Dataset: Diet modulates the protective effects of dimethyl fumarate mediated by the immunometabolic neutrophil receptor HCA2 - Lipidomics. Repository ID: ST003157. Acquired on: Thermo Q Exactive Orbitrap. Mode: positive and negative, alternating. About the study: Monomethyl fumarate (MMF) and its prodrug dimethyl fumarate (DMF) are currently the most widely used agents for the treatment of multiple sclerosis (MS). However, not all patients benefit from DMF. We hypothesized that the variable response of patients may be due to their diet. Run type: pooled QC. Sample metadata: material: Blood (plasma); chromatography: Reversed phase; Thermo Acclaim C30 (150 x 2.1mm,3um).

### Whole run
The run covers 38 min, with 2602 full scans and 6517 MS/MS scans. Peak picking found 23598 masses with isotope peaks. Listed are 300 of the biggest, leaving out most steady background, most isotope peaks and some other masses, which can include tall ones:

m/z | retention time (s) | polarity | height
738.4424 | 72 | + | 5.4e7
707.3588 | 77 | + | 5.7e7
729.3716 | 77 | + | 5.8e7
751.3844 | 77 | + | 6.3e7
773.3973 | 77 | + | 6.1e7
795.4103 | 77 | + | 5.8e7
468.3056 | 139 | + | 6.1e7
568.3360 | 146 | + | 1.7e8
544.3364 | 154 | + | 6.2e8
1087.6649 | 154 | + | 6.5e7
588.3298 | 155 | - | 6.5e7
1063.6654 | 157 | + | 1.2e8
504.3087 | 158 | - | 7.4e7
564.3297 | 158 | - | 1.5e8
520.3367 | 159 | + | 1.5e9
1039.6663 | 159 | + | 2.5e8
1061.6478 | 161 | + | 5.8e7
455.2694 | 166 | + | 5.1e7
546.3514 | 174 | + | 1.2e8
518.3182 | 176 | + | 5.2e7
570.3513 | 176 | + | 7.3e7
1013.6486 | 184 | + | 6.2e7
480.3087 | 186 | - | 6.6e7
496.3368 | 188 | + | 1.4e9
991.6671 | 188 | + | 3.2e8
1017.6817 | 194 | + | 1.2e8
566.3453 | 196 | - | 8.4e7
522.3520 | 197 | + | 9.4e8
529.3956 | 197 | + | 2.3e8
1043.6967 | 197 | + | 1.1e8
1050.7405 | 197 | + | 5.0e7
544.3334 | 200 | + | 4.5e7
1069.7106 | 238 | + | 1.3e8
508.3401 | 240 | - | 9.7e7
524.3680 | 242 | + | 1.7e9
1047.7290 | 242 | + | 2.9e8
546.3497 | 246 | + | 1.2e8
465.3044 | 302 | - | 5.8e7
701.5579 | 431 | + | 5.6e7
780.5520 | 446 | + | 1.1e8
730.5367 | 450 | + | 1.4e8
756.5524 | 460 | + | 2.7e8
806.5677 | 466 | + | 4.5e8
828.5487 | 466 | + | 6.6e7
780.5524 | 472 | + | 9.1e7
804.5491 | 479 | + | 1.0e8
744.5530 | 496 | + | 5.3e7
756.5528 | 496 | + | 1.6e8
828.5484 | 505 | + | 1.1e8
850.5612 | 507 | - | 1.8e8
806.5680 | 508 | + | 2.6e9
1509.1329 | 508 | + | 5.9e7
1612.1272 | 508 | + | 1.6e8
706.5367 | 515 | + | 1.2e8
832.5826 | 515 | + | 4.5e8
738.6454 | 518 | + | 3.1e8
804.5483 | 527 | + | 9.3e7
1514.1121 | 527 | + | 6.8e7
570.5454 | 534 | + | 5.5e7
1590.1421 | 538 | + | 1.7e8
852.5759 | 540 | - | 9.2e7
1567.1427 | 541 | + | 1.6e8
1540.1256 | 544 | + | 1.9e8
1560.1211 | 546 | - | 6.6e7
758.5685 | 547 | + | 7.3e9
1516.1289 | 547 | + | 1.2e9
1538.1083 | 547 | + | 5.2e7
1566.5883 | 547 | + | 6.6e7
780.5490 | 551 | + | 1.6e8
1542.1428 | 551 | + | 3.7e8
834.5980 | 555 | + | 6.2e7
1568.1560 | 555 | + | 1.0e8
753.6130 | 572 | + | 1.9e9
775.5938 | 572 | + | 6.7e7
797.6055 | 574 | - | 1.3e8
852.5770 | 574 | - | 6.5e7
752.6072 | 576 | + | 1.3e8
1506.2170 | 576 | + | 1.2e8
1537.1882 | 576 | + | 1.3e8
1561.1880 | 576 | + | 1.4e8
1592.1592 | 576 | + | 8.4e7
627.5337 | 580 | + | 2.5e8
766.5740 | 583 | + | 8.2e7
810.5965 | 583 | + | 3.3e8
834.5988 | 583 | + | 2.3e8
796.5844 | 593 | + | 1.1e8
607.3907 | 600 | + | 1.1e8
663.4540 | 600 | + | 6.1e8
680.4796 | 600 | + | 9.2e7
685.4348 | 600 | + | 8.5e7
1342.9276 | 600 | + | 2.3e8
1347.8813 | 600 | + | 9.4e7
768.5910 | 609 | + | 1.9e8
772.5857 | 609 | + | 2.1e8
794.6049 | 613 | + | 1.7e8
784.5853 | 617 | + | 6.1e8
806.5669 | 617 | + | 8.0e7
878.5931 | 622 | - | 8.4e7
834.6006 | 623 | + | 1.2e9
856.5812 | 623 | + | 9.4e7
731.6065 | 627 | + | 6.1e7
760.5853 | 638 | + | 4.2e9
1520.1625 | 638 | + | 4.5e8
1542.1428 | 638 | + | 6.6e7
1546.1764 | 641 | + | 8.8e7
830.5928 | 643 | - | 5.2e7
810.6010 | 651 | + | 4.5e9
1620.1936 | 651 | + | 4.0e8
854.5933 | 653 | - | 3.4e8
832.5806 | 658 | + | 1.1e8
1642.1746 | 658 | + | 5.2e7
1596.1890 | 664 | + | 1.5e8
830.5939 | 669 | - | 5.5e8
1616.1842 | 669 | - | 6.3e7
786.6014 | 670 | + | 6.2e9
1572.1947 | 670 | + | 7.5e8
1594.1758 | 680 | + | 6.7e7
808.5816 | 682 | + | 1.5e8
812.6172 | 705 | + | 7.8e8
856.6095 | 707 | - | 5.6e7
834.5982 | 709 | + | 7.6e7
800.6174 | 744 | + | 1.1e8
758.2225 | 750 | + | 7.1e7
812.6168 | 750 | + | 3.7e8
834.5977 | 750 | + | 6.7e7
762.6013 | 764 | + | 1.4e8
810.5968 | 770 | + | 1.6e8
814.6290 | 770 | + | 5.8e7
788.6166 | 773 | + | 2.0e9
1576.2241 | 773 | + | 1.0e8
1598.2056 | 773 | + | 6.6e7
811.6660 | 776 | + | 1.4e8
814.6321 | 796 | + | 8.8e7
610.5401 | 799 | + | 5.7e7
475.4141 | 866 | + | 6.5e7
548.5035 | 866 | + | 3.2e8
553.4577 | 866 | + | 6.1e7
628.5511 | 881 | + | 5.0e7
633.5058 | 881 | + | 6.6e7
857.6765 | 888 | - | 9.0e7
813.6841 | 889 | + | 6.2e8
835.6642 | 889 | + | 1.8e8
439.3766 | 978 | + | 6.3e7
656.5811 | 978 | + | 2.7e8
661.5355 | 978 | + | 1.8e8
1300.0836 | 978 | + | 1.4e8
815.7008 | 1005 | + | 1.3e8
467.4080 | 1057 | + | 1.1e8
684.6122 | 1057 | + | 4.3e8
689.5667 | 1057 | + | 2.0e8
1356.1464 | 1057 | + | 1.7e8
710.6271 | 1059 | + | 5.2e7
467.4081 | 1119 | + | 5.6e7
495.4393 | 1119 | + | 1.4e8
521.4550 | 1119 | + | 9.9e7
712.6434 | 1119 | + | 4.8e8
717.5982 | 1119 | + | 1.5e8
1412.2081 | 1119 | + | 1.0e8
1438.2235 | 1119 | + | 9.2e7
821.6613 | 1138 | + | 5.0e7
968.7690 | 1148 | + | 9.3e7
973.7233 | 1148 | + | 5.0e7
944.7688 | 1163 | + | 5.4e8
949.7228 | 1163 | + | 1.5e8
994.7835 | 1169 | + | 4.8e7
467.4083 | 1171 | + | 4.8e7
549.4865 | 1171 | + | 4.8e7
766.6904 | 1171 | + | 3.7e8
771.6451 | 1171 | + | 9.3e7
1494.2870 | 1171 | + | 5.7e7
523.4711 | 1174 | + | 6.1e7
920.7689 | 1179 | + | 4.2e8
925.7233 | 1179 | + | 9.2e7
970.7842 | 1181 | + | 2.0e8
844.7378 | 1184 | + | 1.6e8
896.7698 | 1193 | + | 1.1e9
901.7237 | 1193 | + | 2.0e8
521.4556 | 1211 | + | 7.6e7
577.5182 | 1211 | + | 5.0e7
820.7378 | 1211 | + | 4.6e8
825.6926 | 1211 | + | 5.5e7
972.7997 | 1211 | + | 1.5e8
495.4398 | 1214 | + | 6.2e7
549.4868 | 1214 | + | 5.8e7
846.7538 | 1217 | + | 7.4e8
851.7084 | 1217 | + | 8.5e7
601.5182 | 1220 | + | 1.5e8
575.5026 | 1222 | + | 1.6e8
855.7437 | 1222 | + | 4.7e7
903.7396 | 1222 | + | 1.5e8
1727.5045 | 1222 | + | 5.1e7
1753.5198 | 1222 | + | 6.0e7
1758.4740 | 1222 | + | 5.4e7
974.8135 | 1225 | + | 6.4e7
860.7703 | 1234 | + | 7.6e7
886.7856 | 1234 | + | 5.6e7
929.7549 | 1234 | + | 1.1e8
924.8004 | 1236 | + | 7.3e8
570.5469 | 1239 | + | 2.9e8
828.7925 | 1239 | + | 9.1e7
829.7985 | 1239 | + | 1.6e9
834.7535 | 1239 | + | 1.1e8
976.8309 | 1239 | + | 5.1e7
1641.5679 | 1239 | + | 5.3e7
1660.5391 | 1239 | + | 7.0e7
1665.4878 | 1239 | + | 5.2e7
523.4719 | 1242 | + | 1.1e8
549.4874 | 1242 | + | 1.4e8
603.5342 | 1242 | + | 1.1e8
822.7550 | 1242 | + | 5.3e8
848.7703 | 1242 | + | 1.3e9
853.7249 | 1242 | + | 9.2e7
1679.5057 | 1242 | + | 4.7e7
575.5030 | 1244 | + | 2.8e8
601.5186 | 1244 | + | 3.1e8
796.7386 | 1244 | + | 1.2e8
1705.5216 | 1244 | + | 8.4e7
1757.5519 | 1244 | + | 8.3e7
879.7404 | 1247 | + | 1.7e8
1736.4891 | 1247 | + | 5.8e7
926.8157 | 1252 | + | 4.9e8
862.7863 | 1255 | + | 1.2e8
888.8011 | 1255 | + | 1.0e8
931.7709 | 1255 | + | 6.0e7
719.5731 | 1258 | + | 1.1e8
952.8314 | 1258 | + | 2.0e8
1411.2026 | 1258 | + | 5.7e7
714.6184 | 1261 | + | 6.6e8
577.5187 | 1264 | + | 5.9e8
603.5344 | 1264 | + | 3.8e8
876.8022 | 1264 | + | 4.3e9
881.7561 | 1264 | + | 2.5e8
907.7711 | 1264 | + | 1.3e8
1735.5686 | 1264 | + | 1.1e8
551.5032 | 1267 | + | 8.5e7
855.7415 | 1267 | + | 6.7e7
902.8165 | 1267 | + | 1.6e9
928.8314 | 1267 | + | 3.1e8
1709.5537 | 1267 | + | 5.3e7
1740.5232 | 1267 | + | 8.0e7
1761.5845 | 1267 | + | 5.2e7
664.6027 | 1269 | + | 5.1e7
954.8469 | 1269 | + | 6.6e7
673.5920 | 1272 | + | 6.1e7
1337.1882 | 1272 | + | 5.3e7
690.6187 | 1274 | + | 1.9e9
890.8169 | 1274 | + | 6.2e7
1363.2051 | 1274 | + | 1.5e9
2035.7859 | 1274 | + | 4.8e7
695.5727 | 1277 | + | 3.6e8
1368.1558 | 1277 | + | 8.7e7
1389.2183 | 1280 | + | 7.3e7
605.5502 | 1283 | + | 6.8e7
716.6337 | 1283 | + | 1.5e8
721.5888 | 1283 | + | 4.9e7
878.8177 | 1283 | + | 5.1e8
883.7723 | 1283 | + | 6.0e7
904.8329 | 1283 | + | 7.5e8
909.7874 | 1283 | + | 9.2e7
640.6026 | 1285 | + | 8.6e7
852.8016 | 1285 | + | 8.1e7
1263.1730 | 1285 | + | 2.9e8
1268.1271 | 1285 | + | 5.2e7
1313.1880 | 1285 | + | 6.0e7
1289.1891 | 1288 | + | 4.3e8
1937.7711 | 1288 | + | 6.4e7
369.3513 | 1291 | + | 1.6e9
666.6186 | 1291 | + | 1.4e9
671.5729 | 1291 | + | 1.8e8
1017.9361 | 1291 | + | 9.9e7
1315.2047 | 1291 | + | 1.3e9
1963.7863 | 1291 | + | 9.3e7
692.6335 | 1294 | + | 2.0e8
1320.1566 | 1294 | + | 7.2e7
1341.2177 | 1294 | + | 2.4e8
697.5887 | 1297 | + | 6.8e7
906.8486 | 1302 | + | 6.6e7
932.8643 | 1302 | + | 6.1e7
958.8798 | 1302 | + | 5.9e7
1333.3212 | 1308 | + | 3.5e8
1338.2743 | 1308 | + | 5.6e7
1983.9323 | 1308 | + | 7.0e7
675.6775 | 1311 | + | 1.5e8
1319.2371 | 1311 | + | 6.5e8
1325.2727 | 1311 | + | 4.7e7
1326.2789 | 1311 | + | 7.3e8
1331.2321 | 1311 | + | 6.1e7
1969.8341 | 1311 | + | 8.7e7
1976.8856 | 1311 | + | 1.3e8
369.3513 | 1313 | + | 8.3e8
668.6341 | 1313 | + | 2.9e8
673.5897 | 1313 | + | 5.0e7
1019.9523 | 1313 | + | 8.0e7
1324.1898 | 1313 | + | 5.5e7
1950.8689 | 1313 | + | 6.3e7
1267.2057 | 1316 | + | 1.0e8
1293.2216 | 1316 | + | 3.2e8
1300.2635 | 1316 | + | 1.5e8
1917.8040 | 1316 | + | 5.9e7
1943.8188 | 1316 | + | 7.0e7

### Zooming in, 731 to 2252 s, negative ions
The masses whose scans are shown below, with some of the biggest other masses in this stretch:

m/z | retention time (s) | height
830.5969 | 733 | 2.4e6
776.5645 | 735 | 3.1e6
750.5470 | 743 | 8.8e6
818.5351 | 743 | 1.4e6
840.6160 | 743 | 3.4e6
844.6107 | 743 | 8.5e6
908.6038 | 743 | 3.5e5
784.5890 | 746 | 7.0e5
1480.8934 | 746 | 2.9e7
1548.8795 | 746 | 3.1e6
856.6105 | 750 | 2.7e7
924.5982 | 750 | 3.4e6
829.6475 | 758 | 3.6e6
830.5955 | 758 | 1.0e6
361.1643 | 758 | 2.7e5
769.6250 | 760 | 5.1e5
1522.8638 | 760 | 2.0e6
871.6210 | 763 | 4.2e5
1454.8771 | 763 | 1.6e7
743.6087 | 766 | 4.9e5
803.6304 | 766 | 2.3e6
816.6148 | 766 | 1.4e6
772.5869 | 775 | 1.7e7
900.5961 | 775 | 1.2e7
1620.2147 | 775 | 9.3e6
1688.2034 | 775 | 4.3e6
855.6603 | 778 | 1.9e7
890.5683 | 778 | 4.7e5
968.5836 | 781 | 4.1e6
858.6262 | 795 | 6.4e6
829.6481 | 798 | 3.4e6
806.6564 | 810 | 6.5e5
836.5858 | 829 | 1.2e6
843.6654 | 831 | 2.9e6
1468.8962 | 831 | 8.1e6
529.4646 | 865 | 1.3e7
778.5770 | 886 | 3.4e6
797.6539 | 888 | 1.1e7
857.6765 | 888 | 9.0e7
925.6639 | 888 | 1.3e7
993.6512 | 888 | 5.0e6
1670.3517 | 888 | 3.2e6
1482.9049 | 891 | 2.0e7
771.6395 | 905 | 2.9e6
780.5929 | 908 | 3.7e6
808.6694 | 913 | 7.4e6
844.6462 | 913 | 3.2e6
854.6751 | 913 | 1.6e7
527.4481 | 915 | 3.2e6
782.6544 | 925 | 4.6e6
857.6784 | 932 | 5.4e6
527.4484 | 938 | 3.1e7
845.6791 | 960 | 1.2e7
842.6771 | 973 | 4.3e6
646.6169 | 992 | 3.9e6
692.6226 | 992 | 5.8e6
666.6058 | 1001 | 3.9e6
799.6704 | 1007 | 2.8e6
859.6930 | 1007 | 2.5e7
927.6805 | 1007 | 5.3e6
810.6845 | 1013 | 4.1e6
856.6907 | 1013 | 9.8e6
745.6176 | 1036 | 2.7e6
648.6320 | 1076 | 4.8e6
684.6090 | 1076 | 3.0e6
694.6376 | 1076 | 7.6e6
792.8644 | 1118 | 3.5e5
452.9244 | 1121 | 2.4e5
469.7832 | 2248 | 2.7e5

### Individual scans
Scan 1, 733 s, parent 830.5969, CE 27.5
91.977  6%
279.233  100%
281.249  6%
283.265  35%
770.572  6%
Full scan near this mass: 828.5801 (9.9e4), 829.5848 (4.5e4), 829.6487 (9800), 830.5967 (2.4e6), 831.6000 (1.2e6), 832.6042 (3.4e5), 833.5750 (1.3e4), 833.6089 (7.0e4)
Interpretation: Ion C45H85NO10P-, likely [M+HCOO]- of C44H84NO8P; structure open. Confidence 0.98.
Peak formulas, by exact mass: 279.233 C18H31O2- | 281.249 C18H33O2- | 283.265 C18H35O2- | 770.572 C43H81NO8P- (loss of C2H4O2)

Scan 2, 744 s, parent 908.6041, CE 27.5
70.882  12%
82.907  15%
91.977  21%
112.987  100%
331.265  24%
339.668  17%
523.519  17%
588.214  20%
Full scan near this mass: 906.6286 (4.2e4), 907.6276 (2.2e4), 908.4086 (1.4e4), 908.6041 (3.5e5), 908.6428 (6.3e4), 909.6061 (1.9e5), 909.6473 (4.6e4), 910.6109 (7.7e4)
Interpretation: Tentative composition C50H87NO11P-. This scan alone may not settle the call.

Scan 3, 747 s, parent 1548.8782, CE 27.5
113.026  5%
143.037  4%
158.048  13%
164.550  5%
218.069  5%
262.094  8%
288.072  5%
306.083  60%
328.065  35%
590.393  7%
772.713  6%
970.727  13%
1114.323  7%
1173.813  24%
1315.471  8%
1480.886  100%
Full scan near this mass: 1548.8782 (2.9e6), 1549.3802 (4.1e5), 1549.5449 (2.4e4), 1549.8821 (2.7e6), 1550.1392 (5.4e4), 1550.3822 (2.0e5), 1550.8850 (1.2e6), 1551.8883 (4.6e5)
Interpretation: Ion C74H131N3NaO29-, likely [M-H+HCOONa]- of C73H131N3O27; structure open. Another ion of the same compound would help confirm this. Confidence 0.77.
Peak formulas, by exact mass: 113.026 C5H5O3- | 158.048 C6H8NO4- | 262.094 C10H16NO7-

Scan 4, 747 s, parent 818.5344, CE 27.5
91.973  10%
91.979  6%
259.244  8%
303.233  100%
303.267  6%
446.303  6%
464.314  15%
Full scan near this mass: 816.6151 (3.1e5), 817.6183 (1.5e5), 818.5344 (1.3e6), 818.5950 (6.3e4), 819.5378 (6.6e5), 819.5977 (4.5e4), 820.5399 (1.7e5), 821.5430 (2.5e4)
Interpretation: Probably PE O-38:5, C43H78NO7P, as [M-H+HCOONa]-. Another ion of the same compound would help confirm this. Confidence 0.78.
Peak formulas, by exact mass: 259.244 C19H31- | 303.267 C19H36NaO-

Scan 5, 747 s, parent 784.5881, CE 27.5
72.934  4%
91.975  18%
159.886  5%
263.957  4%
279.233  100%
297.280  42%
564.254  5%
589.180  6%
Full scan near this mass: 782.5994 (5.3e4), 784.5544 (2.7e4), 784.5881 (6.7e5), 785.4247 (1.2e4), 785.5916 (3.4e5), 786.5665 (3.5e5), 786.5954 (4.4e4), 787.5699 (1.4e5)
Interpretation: Ion C44H83NO8P-, likely [M-H]- of C44H84NO8P; structure open. Confidence 0.85.
Peak formulas, by exact mass: 279.233 C18H31O2- | 297.280 C19H37O2-

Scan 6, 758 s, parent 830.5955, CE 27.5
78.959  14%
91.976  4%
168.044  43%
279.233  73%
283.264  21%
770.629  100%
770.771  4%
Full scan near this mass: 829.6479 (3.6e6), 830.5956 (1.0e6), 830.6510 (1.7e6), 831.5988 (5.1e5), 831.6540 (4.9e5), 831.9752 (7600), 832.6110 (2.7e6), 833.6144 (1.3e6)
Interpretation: Composition C45H85NO10P-; not identified further. Confidence 0.98. The spectrum may be mixed.
Peak formulas, by exact mass: 78.959 O3P- | 168.044 C4H11NO4P- | 279.233 C18H31O2- | 283.264 C18H35O2-

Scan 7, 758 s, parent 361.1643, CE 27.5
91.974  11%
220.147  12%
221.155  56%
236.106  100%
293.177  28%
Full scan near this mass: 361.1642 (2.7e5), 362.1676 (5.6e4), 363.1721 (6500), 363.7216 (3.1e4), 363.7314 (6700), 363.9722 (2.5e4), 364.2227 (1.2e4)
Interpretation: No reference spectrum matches. Candidate ion formulas, none certain: C20H25O6-, score 0.81. The first would be C20H26O6 as [M-H]-.

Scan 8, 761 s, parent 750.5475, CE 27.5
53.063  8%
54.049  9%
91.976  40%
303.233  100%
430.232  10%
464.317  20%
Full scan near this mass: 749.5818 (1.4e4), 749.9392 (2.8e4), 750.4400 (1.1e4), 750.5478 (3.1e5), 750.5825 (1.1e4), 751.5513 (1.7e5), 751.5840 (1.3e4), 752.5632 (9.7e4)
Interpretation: This mass peaks at the same time as that of scan 4, and together they fit one molecule, C43H78NO7P, as [M-H+HCOONa]- there and [M-H]- here. The ion is then C43H77NO7P-.
Peak formulas, by exact mass: 303.233 C20H31O2- | 464.317 C23H47NO6P-

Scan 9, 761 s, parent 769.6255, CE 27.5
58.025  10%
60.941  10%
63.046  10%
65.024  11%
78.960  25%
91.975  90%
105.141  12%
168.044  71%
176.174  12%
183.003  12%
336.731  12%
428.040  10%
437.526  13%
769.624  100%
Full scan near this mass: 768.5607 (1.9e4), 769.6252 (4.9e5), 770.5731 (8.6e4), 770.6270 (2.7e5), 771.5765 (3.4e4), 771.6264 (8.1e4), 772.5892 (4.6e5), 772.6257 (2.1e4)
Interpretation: Tentative composition C44H86N2O6P-.

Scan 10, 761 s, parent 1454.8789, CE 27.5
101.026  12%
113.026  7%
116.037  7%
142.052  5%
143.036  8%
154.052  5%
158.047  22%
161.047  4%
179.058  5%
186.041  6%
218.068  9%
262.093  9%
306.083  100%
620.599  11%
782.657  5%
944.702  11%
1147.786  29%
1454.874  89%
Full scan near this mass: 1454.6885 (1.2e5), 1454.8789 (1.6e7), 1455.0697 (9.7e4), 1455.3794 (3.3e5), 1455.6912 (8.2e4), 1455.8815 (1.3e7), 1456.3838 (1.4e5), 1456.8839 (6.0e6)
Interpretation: Tentative composition C71H128N3O27-. Confidence 0.86.
Peak formulas, by exact mass: 101.026 C4H5O3- | 113.026 C5H5O3- | 116.037 C4H6NO3- | 142.052 C6H8NO3- | 143.036 C6H7O4- | 154.052 C7H8NO3- | 158.047 C6H8NO4- | 161.047 C6H9O5- | 179.058 C6H11O6- | 186.041 C7H8NO5- | 218.068 C8H12NO6- | 262.093 C10H16NO7- | 306.083 C11H16NO9- | 1454.874 C71H128N3O27- (precursor)

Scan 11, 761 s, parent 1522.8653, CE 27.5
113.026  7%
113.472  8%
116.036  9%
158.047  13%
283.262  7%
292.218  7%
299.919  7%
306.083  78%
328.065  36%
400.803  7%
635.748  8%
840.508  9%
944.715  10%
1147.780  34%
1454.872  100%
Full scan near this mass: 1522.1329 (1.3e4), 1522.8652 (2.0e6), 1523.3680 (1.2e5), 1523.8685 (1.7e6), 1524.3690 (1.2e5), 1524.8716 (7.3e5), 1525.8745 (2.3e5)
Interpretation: Tentatively CCCCCCCCCCCCCC=CC(O)C(COC1OC(CO)C(OC2OC(CO)C(OC3OC(CO)C(O)C(O)C3NC(C)=O)C(OC3(C(=O)O)CC(O)C(NC(=O)CO)C(C(O)C(O)CO)O3)C2O)C(O)C1O)NC(=O)CCCCCCCCCCCCCCCCCCCCC or a related isomer (C71H129N3O27, [M-H+HCOONa]-). Another ion of the same compound would help confirm this. Confidence 0.51.
Peak formulas, by exact mass: 113.026 C5H5O3- | 116.036 C4H6NO3- | 158.047 C6H8NO4-

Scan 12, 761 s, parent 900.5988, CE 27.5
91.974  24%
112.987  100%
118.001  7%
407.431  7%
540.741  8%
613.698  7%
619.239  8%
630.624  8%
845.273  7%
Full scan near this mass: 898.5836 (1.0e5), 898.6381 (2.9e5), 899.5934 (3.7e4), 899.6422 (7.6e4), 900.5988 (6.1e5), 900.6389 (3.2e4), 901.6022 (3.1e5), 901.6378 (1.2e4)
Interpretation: Tentative composition C48H87NO12P-. Another ion of the same compound would help confirm this. Confidence 0.85.
Peak formulas, by exact mass: 112.987 C4HO4- | 630.624 C42H80NO2-

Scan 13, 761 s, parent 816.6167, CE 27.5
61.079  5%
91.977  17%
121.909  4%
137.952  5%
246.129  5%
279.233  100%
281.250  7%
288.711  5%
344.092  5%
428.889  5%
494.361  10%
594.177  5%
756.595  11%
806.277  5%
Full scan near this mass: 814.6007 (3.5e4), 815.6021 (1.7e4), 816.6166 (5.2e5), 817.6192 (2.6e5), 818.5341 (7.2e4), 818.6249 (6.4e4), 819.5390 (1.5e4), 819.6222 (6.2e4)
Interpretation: Ion C45H87NO9P-, likely [M+HCOO]- of C44H86NO7P; structure open. Confidence 0.94. Likely class: Glycerophospholipids.
Peak formulas, by exact mass: 279.233 C18H31O2- | 281.250 C18H33O2- | 494.361 C25H53NO6P- | 756.595 C43H83NO7P- (loss of C2H4O2)

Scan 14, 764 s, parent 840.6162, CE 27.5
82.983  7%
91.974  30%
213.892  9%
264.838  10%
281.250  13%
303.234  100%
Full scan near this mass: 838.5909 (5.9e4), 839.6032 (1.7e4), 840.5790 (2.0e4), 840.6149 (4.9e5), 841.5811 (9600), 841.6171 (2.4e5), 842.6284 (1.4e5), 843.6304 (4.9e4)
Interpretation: Ion C47H87NO9P-, likely [M+HCOO]- of C46H86NO7P; structure open. This scan alone may not settle the call. Confidence 0.92.
Peak formulas, by exact mass: 281.250 C18H33O2- | 303.234 C20H31O2-

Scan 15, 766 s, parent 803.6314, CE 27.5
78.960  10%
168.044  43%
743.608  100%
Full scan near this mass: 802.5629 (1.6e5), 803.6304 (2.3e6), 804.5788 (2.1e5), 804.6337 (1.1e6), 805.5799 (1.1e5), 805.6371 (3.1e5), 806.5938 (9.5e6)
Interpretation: [M+HCOO]- of SM 38:1;O2, C43H87N2O6P (rule-based lipid annotation).
Peak formulas, by exact mass: 78.960 O3P- | 168.044 C4H11NO4P- | 743.608 C42H84N2O6P- (loss of C2H4O2)

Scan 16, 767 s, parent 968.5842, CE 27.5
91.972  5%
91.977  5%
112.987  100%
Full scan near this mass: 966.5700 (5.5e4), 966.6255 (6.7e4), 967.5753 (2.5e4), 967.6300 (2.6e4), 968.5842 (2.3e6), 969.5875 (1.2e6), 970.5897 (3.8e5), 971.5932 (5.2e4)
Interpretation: Tentative composition C49H86F3NO12P-. Another ion of the same compound would help confirm this. Confidence 0.75.

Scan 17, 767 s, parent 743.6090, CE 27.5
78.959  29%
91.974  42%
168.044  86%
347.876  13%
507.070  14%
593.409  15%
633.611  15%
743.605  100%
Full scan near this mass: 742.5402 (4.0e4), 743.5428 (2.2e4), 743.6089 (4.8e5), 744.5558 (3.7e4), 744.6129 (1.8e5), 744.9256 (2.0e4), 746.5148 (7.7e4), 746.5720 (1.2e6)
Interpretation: Appears at about the same time as scan 15, which has this ion among its fragments, so it may be a piece formed before the scan. Without that clue: A weak lead: SM 37:1;O2, C42H85N2O6P, [M-H]-. Confidence 0.54.
Peak formulas, by exact mass: 78.959 O3P- | 168.044 C4H11NO4P- | 743.605 C42H84N2O6P- (precursor)

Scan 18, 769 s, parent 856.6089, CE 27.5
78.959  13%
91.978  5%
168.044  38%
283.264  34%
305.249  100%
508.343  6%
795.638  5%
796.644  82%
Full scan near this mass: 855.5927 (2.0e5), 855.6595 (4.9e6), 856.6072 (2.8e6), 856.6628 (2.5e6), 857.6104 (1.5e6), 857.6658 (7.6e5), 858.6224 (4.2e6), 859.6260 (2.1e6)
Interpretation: Probably PC 38:3, C46H86NO8P, as [M+HCOO]-. Confidence 0.84.
Peak formulas, by exact mass: 78.959 O3P- | 168.044 C4H11NO4P- | 283.264 C18H35O2- | 305.249 C20H33O2- | 508.343 C25H51NO7P-

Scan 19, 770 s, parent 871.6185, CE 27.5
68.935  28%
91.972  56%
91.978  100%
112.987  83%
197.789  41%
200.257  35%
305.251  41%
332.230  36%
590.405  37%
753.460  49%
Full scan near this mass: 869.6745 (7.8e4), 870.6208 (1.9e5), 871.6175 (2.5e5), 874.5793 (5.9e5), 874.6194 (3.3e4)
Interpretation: Appears at about the same time as scan 15, and the two masses fit one molecule, C43H87N2O6P, as [M+HCOO]- there and [M+HCOO+HCOONa]- here. Without that clue: Tentative composition C48H89NO10P-. The selected precursor is its M+1 isotope peak.

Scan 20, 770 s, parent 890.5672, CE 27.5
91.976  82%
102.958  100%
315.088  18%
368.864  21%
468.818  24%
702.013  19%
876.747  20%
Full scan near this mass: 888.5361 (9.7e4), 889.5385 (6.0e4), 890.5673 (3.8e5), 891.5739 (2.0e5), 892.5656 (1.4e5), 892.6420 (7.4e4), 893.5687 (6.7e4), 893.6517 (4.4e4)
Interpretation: Tentative composition C47H86ClNO10P-. Another ion of the same compound would help confirm this.

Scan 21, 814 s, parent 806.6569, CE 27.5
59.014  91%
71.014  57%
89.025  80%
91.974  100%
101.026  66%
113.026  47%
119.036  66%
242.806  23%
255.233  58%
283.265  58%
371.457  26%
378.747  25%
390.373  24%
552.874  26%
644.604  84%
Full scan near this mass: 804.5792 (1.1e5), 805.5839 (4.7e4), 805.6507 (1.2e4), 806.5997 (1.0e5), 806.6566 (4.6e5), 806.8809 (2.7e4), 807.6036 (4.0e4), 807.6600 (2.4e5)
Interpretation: Composition C48H88NO8-; not identified further. Confidence 0.97.
Peak formulas, by exact mass: 59.014 C2H3O2- | 71.014 C3H3O2- | 89.025 C3H5O3- | 101.026 C4H5O3- | 113.026 C5H5O3- | 119.036 C4H7O4- | 255.233 C16H31O2- | 283.265 C18H35O2- | 390.373 C26H48NO- | 644.604 C42H78NO3-

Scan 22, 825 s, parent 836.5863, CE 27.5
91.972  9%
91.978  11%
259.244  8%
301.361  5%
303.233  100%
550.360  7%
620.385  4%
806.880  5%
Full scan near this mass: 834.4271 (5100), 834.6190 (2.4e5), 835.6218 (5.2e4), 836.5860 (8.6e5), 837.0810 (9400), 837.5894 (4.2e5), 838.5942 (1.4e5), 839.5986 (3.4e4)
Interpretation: Ion C47H83NO9P-, likely [M+HCOO]- of C46H82NO7P; structure open. This scan alone may not settle the call. Confidence 0.78.
Peak formulas, by exact mass: 259.244 C19H31- | 303.233 C20H31O2-

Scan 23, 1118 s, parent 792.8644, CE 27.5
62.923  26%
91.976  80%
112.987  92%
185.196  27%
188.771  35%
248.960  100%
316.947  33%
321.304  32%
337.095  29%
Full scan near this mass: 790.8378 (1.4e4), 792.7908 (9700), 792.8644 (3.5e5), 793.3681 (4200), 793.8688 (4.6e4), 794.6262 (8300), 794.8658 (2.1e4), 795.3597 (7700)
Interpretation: Probably not a sample metabolite as such: salt cluster ion, C12H12O24Na11-. Confidence 0.64.

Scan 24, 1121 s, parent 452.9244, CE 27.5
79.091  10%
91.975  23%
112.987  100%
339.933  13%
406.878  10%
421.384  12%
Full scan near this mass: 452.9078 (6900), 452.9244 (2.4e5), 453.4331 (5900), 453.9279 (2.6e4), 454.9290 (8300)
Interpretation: Reads as inorganic or metal-containing ion. Confidence 0.65.

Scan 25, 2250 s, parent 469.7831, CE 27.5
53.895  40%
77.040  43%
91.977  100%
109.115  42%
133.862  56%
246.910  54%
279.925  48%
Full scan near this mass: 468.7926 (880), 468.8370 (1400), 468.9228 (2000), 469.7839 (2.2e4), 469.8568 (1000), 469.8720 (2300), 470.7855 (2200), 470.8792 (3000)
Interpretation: Reads as inorganic or metal-containing ion. Confidence 0.65.

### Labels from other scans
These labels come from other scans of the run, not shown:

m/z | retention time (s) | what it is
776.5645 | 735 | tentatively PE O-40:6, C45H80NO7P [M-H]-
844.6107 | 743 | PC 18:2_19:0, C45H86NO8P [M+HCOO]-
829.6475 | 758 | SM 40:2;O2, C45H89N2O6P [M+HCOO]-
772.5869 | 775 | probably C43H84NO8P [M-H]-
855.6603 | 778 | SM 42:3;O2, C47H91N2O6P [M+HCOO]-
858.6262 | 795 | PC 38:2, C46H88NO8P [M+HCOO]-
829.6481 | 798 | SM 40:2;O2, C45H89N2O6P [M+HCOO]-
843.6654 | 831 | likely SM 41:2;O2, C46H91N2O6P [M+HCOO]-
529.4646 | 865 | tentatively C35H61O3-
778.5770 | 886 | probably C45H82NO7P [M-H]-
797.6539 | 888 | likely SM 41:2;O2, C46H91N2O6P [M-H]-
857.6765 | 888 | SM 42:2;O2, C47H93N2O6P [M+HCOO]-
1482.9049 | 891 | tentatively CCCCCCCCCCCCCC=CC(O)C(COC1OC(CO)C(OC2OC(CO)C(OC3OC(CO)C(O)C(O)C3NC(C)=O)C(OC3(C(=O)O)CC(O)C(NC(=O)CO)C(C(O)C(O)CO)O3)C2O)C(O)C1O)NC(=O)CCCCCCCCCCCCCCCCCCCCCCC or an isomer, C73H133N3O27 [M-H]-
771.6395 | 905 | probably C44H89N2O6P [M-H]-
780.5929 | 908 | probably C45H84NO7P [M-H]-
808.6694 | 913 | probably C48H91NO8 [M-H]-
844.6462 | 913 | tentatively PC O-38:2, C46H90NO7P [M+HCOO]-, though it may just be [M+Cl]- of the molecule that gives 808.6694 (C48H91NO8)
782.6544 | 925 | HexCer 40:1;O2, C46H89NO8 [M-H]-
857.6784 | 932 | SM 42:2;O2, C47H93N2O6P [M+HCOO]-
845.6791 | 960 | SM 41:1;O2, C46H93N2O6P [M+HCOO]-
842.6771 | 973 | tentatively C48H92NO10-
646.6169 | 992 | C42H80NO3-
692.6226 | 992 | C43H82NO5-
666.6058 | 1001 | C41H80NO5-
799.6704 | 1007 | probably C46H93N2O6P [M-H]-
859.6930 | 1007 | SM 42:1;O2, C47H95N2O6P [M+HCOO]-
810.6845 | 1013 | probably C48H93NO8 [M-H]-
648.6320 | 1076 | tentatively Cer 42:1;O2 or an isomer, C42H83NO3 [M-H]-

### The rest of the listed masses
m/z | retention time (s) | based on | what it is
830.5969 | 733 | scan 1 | probably C44H84NO8P [M+HCOO]-
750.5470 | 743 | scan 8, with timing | probably [M-H]- of the molecule that gives 818.5351 (likely PE O-38:5)
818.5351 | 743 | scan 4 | likely PE O-38:5, C43H78NO7P [M-H+HCOONa]-
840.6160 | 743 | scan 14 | probably C46H86NO7P [M+HCOO]-
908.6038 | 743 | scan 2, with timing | tentatively C50H87NO11P-, though it may just be [M+HCOO+HCOONa]- of the molecule that gives 840.6160 (C46H86NO7P)
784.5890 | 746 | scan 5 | probably C44H84NO8P [M-H]-
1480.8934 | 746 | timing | probably [M-H]- of the molecule that gives 1548.8795 (C73H131N3O27)
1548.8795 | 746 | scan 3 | probably C73H131N3O27 [M-H+HCOONa]-
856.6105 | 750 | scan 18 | likely PC 38:3, C46H86NO8P [M+HCOO]-
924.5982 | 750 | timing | probably [M+HCOO+HCOONa]- of the molecule that gives 856.6105 (likely PC 38:3)
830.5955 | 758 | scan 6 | C45H85NO10P- (the spectrum may be mixed)
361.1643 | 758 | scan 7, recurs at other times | unknown (perhaps background, or a peak's tail)
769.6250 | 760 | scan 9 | tentatively C44H86N2O6P-
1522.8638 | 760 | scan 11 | tentatively CCCCCCCCCCCCCC=CC(O)C(COC1OC(CO)C(OC2OC(CO)C(OC3OC(CO)C(O)C(O)C3NC(C)=O)C(OC3(C(=O)O)CC(O)C(NC(=O)CO)C(C(O)C(O)CO)O3)C2O)C(O)C1O)NC(=O)CCCCCCCCCCCCCCCCCCCCC or an isomer, C71H129N3O27 [M-H+HCOONa]-
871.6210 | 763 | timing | probably [M+HCOO+HCOONa]- of the molecule that gives 803.6304 (SM 38:1;O2)
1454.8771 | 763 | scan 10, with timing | probably [M-H]- of the molecule that gives 1522.8638 (C71H129N3O27)
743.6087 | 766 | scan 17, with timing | tentatively SM 37:1;O2, C42H85N2O6P [M-H]-, though it may just be an in-source fragment of the molecule that gives 803.6304 (SM 38:1;O2)
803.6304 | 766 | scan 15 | SM 38:1;O2, C43H87N2O6P [M+HCOO]-
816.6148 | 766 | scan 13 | probably C44H86NO7P [M+HCOO]-
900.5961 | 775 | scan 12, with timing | probably [M+HCOO]- of the molecule that gives 890.5683 (tentatively C47H86NO10P)
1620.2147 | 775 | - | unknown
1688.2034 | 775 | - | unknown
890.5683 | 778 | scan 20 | tentatively C47H86ClNO10P-, which with 900.5961 and 968.5836 fits [M+Cl]- of C47H86NO10P
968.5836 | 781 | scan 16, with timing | probably [M+CF3COO]- of the molecule that gives 890.5683 (tentatively C47H86NO10P)
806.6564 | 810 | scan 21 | C48H88NO8-
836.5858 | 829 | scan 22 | probably C46H82NO7P [M+HCOO]-
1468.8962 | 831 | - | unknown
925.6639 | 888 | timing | probably [M+HCOO+HCOONa]- of the molecule that gives 857.6765 (SM 42:2;O2)
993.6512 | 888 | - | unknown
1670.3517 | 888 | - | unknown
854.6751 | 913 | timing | probably [M+HCOO]- of the molecule that gives 808.6694 (C48H91NO8)
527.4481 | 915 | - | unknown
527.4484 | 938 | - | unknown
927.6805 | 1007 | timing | probably [M+HCOO+HCOONa]- of the molecule that gives 859.6930 (SM 42:1;O2)
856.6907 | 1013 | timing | probably [M+HCOO]- of the molecule that gives 810.6845 (C48H93NO8)
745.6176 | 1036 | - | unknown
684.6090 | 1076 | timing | probably [M+Cl]- of the molecule that gives 648.6320 (tentatively Cer 42:1;O2 or an isomer)
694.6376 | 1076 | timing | probably [M+HCOO]- of the molecule that gives 648.6320 (tentatively Cer 42:1;O2 or an isomer)
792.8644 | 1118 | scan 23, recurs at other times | probably a salt cluster ion (perhaps background, or a peak's tail)
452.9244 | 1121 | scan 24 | probably an inorganic or metal-containing ion
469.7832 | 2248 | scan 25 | probably an inorganic or metal-containing ion

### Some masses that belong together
- At 743 s, 2 masses probably come from one molecule, likely PE O-38:5 (C43H78NO7P): 818.5351 [M-H+HCOONa]- and 750.5470 [M-H]-.
- At 746 s, 2 masses probably come from one molecule, C73H131N3O27: 1548.8795 [M-H+HCOONa]- and 1480.8934 [M-H]-.
- At 750 s, 2 masses probably come from one molecule, likely PC 38:3 (C46H86NO8P): 856.6105 [M+HCOO]- and 924.5982 [M+HCOO+HCOONa]-.
- At 760 s, 2 masses probably come from one molecule, tentatively CCCCCCCCCCCCCC=CC(O)C(COC1OC(CO)C(OC2OC(CO)C(OC3OC(CO)C(O)C(O)C3NC(C)=O)C(OC3(C(=O)O)CC(O)C(NC(=O)CO)C(C(O)C(O)CO)O3)C2O)C(O)C1O)NC(=O)CCCCCCCCCCCCCCCCCCCCC or an isomer (C71H129N3O27): 1522.8638 [M-H+HCOONa]- and 1454.8771 [M-H]-.
- At 766 s, 2 masses probably come from one molecule, SM 38:1;O2 (C43H87N2O6P): 803.6304 [M+HCOO]- and 871.6210 [M+HCOO+HCOONa]-.
- At 778 s, 3 masses probably come from one molecule, C47H86NO10P: 890.5683 [M+Cl]-, 900.5961 [M+HCOO]- and 968.5836 [M+CF3COO]-.
- At 888 s, 2 masses probably come from one molecule, SM 42:2;O2 (C47H93N2O6P): 857.6765 [M+HCOO]- and 925.6639 [M+HCOO+HCOONa]-.
- At 913 s, 2 masses probably come from one molecule, C48H91NO8: 808.6694 [M-H]- and 854.6751 [M+HCOO]-.
- At 1007 s, 2 masses probably come from one molecule, SM 42:1;O2 (C47H95N2O6P): 859.6930 [M+HCOO]- and 927.6805 [M+HCOO+HCOONa]-.
- At 1013 s, 2 masses probably come from one molecule, C48H93NO8: 810.6845 [M-H]- and 856.6907 [M+HCOO]-.
- At 1076 s, 3 masses probably come from one molecule, tentatively Cer 42:1;O2 or an isomer (C42H83NO3): 648.6320 [M-H]-, 694.6376 [M+HCOO]- and 684.6090 [M+Cl]-.